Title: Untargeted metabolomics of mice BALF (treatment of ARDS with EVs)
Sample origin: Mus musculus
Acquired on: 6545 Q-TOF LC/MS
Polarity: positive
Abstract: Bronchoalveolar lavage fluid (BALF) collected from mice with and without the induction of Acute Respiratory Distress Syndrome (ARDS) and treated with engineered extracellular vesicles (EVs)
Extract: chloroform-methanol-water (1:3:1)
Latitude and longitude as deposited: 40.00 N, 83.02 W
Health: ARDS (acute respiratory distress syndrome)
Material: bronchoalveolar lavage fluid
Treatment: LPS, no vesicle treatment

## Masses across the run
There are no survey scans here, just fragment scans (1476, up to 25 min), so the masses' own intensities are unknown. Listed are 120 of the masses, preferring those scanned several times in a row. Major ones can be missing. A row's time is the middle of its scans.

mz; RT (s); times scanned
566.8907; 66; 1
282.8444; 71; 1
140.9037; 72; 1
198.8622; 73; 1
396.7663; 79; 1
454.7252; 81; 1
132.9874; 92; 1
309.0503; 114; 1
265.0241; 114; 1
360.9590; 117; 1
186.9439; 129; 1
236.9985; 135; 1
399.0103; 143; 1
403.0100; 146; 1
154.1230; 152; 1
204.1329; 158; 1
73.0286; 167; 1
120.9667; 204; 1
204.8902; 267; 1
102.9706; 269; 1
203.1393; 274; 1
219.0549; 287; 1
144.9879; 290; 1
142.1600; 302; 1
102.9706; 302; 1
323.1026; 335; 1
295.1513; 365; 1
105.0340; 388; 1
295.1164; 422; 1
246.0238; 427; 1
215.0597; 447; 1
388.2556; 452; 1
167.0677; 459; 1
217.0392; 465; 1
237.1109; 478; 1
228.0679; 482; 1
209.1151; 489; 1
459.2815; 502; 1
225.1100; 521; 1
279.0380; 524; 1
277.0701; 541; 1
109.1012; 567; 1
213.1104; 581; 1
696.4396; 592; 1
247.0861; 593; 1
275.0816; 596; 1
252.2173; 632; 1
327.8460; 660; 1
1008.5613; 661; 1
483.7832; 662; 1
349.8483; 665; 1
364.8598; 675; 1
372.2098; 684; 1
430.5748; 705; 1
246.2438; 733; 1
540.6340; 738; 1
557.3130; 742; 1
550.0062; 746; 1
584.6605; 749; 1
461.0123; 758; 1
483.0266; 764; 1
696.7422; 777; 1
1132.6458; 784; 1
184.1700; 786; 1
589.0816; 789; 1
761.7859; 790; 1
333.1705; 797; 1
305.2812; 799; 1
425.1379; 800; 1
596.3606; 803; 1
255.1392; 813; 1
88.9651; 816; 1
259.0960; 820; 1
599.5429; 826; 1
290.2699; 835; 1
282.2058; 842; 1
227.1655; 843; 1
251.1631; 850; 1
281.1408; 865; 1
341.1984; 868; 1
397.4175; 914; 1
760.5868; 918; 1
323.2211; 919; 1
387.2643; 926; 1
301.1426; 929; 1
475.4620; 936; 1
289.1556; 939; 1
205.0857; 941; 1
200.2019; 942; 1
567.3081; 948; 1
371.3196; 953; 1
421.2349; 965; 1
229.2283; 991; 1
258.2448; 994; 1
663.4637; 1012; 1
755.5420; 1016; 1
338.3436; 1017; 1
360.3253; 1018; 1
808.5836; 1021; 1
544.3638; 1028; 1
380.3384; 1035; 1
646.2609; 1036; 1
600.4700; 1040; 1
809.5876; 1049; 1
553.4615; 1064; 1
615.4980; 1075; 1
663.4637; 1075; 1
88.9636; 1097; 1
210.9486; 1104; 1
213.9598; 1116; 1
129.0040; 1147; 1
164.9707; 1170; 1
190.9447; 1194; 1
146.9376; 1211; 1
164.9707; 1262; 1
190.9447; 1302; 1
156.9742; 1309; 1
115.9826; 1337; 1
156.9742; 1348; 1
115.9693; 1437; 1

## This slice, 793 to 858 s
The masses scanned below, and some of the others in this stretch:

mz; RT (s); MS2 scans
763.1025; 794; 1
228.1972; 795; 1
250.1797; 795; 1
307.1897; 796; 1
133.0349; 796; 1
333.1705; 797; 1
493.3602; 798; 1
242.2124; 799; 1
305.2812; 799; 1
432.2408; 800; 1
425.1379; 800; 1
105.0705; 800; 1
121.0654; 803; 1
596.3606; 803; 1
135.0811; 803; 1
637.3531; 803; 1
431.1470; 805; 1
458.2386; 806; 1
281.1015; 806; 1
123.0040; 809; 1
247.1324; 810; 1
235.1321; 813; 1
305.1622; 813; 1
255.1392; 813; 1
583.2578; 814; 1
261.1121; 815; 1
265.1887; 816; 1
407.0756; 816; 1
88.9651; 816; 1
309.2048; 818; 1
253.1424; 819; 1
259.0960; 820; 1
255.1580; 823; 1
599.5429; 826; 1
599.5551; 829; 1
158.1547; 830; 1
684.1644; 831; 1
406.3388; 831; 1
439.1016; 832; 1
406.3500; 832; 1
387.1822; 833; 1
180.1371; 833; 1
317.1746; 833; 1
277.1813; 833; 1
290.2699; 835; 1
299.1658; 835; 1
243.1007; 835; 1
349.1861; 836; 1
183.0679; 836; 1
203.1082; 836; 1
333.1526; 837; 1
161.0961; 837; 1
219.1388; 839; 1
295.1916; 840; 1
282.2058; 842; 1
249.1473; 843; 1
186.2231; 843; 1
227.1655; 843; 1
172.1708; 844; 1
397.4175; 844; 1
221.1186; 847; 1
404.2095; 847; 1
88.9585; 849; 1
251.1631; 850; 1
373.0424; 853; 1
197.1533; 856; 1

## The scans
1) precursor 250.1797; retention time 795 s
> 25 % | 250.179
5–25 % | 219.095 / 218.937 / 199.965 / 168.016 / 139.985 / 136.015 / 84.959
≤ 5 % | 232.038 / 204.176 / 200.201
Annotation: Composition C13H25NNaO2+; not identified further. This ion alone may not settle the call.

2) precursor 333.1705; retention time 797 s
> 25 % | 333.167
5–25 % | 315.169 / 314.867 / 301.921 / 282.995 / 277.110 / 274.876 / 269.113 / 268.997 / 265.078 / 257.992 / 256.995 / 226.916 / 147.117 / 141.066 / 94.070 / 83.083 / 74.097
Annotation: No annotation.

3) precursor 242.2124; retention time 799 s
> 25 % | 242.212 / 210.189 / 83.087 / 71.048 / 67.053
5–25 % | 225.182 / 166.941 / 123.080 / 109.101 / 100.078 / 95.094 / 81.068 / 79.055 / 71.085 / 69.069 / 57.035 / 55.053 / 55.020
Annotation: Composition C14H28NO2+; not identified further.

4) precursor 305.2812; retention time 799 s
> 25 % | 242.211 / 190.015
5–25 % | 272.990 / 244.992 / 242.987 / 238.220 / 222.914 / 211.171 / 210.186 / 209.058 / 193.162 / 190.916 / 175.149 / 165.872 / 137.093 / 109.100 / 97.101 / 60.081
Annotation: Unassigned.

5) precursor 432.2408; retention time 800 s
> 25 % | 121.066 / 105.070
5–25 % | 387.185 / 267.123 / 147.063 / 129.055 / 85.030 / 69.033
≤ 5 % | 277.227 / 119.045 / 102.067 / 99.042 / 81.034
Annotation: Tentative composition C24H34NO6+. (p = 0.85).
Peaks:
  69.033: C4H5O+
  81.034: C5H5O+
  105.070: C8H9+
  129.055: C6H9O3+
  267.123: C14H19O5+

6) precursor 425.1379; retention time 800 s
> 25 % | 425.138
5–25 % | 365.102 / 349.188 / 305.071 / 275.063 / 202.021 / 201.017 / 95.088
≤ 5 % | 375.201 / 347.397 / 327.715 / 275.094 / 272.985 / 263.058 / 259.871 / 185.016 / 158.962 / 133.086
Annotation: Tentative composition C22H26KO6+. This ion alone may not settle the call.

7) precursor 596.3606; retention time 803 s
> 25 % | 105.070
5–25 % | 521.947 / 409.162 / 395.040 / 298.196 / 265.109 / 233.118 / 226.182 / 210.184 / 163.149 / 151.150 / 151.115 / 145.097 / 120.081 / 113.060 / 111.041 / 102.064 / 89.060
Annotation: Unassigned.

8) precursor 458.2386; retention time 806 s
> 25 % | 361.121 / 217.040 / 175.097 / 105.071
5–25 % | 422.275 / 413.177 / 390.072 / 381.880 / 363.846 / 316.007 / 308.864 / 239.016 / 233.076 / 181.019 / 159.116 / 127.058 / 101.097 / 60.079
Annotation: Unknown.

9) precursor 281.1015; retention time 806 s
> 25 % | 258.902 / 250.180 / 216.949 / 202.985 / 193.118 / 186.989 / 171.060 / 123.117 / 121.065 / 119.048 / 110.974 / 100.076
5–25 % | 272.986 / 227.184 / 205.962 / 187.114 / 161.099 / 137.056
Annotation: Precursor loses C6H10O5 to 119.048.

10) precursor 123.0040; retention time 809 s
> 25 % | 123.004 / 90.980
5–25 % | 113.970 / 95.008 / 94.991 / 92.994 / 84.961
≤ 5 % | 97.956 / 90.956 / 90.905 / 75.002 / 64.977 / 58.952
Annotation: Precursor loses CO to 95.008, CH2O to 92.994.

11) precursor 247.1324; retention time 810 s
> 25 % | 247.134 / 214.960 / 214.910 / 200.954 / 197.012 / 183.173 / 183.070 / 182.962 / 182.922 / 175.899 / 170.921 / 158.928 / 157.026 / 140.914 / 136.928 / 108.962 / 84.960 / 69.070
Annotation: Not annotated.

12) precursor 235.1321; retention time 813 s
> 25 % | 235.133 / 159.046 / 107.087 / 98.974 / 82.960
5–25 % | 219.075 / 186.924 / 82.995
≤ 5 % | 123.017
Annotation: Tentative composition C12H20NaO3+. This ion alone may not settle the call. Much of the strong signal is not assigned to this ion.

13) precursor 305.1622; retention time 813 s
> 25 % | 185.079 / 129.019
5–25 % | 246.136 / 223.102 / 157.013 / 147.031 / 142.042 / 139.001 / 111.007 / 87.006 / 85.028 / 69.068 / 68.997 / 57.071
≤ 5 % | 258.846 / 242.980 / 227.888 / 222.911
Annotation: Tentative formulas, best first: C15H21N4O3+ 0.24.

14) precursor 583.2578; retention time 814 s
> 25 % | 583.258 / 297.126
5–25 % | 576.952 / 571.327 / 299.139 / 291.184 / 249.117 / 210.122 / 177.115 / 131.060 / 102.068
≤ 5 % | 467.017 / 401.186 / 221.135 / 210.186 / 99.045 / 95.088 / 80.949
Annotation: Tentative composition C33H35N4O6+. (p = 0.76).
Peaks:
  99.045: C5H7O2+
  131.060: C8H7N2+
  210.186: C13H24NO+
  221.135: C17H17+
  299.139: C17H19N2O3+
  401.186: C25H25N2O3+
  583.258: C33H35N4O6+ (precursor)

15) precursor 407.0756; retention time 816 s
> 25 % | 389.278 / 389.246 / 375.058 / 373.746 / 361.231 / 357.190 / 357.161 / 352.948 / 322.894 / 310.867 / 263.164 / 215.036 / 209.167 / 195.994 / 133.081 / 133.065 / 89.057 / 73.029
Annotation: Unassigned.

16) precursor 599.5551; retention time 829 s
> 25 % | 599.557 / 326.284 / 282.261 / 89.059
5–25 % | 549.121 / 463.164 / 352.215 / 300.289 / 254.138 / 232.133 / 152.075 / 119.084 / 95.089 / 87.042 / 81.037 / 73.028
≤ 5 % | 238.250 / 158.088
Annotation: Not annotated.

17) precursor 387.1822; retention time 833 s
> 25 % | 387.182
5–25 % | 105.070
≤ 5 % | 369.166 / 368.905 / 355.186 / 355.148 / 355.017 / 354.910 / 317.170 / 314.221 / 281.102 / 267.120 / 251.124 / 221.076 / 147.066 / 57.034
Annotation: Tentative composition C22H27O6+. A better scan would help confirm this. (p = 0.72).
Ranked candidates for C22H26O6 [M+H]+:
  Cc1ccc(C2OC3COC(c4ccc(C)cc4)OC3C(C(O)CO)O2)cc1 (0.25)
  Cc1cccc(C2OC3COC(c4cccc(C)c4)OC3C(C(O)CO)O2)c1 (0.08)
  Cc1ccc(C2OC3COC(c4ccccc4C)OC3C(C(O)CO)O2)cc1 (0.07)
  none of these (0.60)
Peaks:
  105.070: C8H9+
  281.102: C14H17O6+
  387.182: C22H27O6+ (precursor)

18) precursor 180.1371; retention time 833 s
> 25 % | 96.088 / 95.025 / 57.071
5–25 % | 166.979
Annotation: Composition C9H19NNaO+; not identified further. This ion alone may not settle the call. Much of the strong signal is not assigned to this ion.

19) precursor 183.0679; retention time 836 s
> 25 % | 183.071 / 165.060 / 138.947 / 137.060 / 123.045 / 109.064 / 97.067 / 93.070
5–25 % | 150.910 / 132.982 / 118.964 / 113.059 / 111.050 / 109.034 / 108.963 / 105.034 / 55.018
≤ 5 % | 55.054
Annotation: Precursor loses C3H2O3 to 97.067.

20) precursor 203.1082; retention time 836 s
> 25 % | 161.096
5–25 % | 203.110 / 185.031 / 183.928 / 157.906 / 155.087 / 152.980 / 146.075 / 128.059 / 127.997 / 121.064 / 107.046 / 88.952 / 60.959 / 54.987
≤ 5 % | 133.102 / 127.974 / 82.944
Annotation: C13H15O2+; most likely C13H14O2 as [M+H]+. No structure assigned. (p = 0.70).
Ranked candidates for C13H14O2 [M+H]+:
  octadecanoyl-[ACP], C=C(C)C1Cc2cc(C(C)=O)ccc2O1 (0.15)
  CC(=O)c1ccc2c(c1)C=CC(C)(C)O2 (0.07)
  none of these (0.78)
Peaks:
  121.064: C8H9O+
  133.102: C10H13+
  155.087: C12H11+
  161.096: C11H13O+

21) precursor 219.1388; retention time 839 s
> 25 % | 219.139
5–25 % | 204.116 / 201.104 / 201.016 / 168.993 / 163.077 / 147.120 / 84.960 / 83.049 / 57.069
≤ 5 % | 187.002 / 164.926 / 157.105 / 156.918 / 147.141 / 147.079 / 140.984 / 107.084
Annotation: Composition C14H19O2+; not identified further. A better scan would help confirm this.

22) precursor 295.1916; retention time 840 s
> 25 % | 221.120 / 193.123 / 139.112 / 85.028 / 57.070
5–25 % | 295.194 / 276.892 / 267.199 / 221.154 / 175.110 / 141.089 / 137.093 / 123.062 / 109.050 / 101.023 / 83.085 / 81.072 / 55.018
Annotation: C17H27O4+; most likely C17H26O4 as [M+H]+. No structure assigned. (p = 0.82).
Peaks:
  55.018: C3H3O+
  57.070: C4H9+
  83.085: C6H11+
  85.028: C4H5O2+
  101.023: C4H5O3+
  109.050: C3H9O4+
  139.112: C9H15O+
  193.123: C12H17O2+
  221.154: C14H21O2+
  295.194: C17H27O4+ (precursor)

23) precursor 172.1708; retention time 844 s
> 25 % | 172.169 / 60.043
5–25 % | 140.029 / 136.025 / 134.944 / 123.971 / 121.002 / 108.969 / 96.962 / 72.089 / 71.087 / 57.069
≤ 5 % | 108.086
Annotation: C10H22NO+; most likely C10H21NO as [M+H]+. No structure assigned.

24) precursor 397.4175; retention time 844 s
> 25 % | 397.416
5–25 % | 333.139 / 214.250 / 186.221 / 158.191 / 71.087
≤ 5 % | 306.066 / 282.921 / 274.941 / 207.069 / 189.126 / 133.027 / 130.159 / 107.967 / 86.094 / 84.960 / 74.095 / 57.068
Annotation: Tentative formulas, best first: C25H53N2O+ 0.08.

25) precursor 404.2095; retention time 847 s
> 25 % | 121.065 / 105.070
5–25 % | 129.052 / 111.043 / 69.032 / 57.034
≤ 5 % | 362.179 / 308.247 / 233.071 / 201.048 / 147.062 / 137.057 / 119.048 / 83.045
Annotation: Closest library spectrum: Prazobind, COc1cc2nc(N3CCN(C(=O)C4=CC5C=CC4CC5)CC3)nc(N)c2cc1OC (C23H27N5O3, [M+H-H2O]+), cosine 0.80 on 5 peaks; too weak to name it.

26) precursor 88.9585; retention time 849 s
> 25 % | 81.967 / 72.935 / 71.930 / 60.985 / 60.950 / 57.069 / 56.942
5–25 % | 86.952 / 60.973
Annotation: Reads as inorganic or metal-containing ion. (p = 0.80)

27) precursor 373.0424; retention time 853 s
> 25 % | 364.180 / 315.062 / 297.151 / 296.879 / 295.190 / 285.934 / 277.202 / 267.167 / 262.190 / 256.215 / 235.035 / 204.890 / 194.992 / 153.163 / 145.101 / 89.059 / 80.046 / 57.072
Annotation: Not annotated.

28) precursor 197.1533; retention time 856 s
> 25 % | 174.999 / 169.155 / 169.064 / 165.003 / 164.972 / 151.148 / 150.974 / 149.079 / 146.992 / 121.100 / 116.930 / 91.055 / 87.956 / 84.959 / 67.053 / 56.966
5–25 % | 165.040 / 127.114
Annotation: Precursor loses CH2O2 to 151.148.

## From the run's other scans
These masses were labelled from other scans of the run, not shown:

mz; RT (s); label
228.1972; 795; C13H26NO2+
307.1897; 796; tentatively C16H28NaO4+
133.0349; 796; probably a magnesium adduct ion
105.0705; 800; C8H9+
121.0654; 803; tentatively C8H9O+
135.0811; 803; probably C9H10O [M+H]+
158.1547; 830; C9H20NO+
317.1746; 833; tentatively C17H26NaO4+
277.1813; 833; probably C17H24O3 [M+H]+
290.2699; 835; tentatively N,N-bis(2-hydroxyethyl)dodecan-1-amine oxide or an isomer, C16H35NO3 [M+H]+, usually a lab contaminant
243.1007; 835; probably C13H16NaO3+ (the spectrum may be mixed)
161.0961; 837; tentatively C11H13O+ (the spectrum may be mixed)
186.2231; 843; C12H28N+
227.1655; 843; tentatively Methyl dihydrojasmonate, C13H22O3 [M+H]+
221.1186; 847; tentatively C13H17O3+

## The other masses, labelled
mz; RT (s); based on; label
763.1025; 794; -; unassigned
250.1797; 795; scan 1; probably C13H25NNaO2+
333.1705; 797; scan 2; unassigned
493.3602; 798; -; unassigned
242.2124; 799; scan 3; probably C14H28NO2+
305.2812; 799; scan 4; unassigned
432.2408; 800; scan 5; tentatively C24H34NO6+
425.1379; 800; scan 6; tentatively C22H26KO6+
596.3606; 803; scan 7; unassigned
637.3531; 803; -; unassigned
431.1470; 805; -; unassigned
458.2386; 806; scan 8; unassigned
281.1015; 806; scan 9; unassigned
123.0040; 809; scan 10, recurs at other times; unassigned (perhaps background, or a peak's tail)
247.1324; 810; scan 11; unassigned
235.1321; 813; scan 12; tentatively C12H20NaO3+ (the spectrum may be mixed)
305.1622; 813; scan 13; unassigned
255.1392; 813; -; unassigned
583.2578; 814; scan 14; tentatively C33H35N4O6+
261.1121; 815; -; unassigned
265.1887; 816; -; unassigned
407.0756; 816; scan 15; unassigned
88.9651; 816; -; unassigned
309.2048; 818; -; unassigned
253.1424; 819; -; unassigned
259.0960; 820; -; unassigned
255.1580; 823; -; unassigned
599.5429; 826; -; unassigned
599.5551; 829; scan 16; unassigned
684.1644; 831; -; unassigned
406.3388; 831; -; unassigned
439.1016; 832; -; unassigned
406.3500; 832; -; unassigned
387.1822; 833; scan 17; tentatively C22H27O6+
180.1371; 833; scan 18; probably C9H19NNaO+ (the spectrum may be mixed)
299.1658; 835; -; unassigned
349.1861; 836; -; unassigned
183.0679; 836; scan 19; unassigned
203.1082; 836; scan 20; probably C13H14O2 [M+H]+
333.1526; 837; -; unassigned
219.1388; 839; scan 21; probably C14H19O2+
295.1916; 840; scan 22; probably C17H26O4 [M+H]+
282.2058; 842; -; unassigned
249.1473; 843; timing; probably [M+Na]+ of the molecule that gives 227.1655 (tentatively Methyl dihydrojasmonate)
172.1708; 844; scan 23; probably C10H21NO [M+H]+
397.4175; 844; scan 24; unassigned
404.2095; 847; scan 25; unassigned
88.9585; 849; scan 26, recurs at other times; probably an inorganic or metal-containing ion (perhaps background, or a peak's tail)
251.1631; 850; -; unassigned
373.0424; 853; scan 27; unassigned
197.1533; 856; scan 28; unassigned

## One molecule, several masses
- At 843 s, 2 masses probably come from one molecule, tentatively Methyl dihydrojasmonate (C13H22O3): 227.1655 [M+H]+ and 249.1473 [M+Na]+.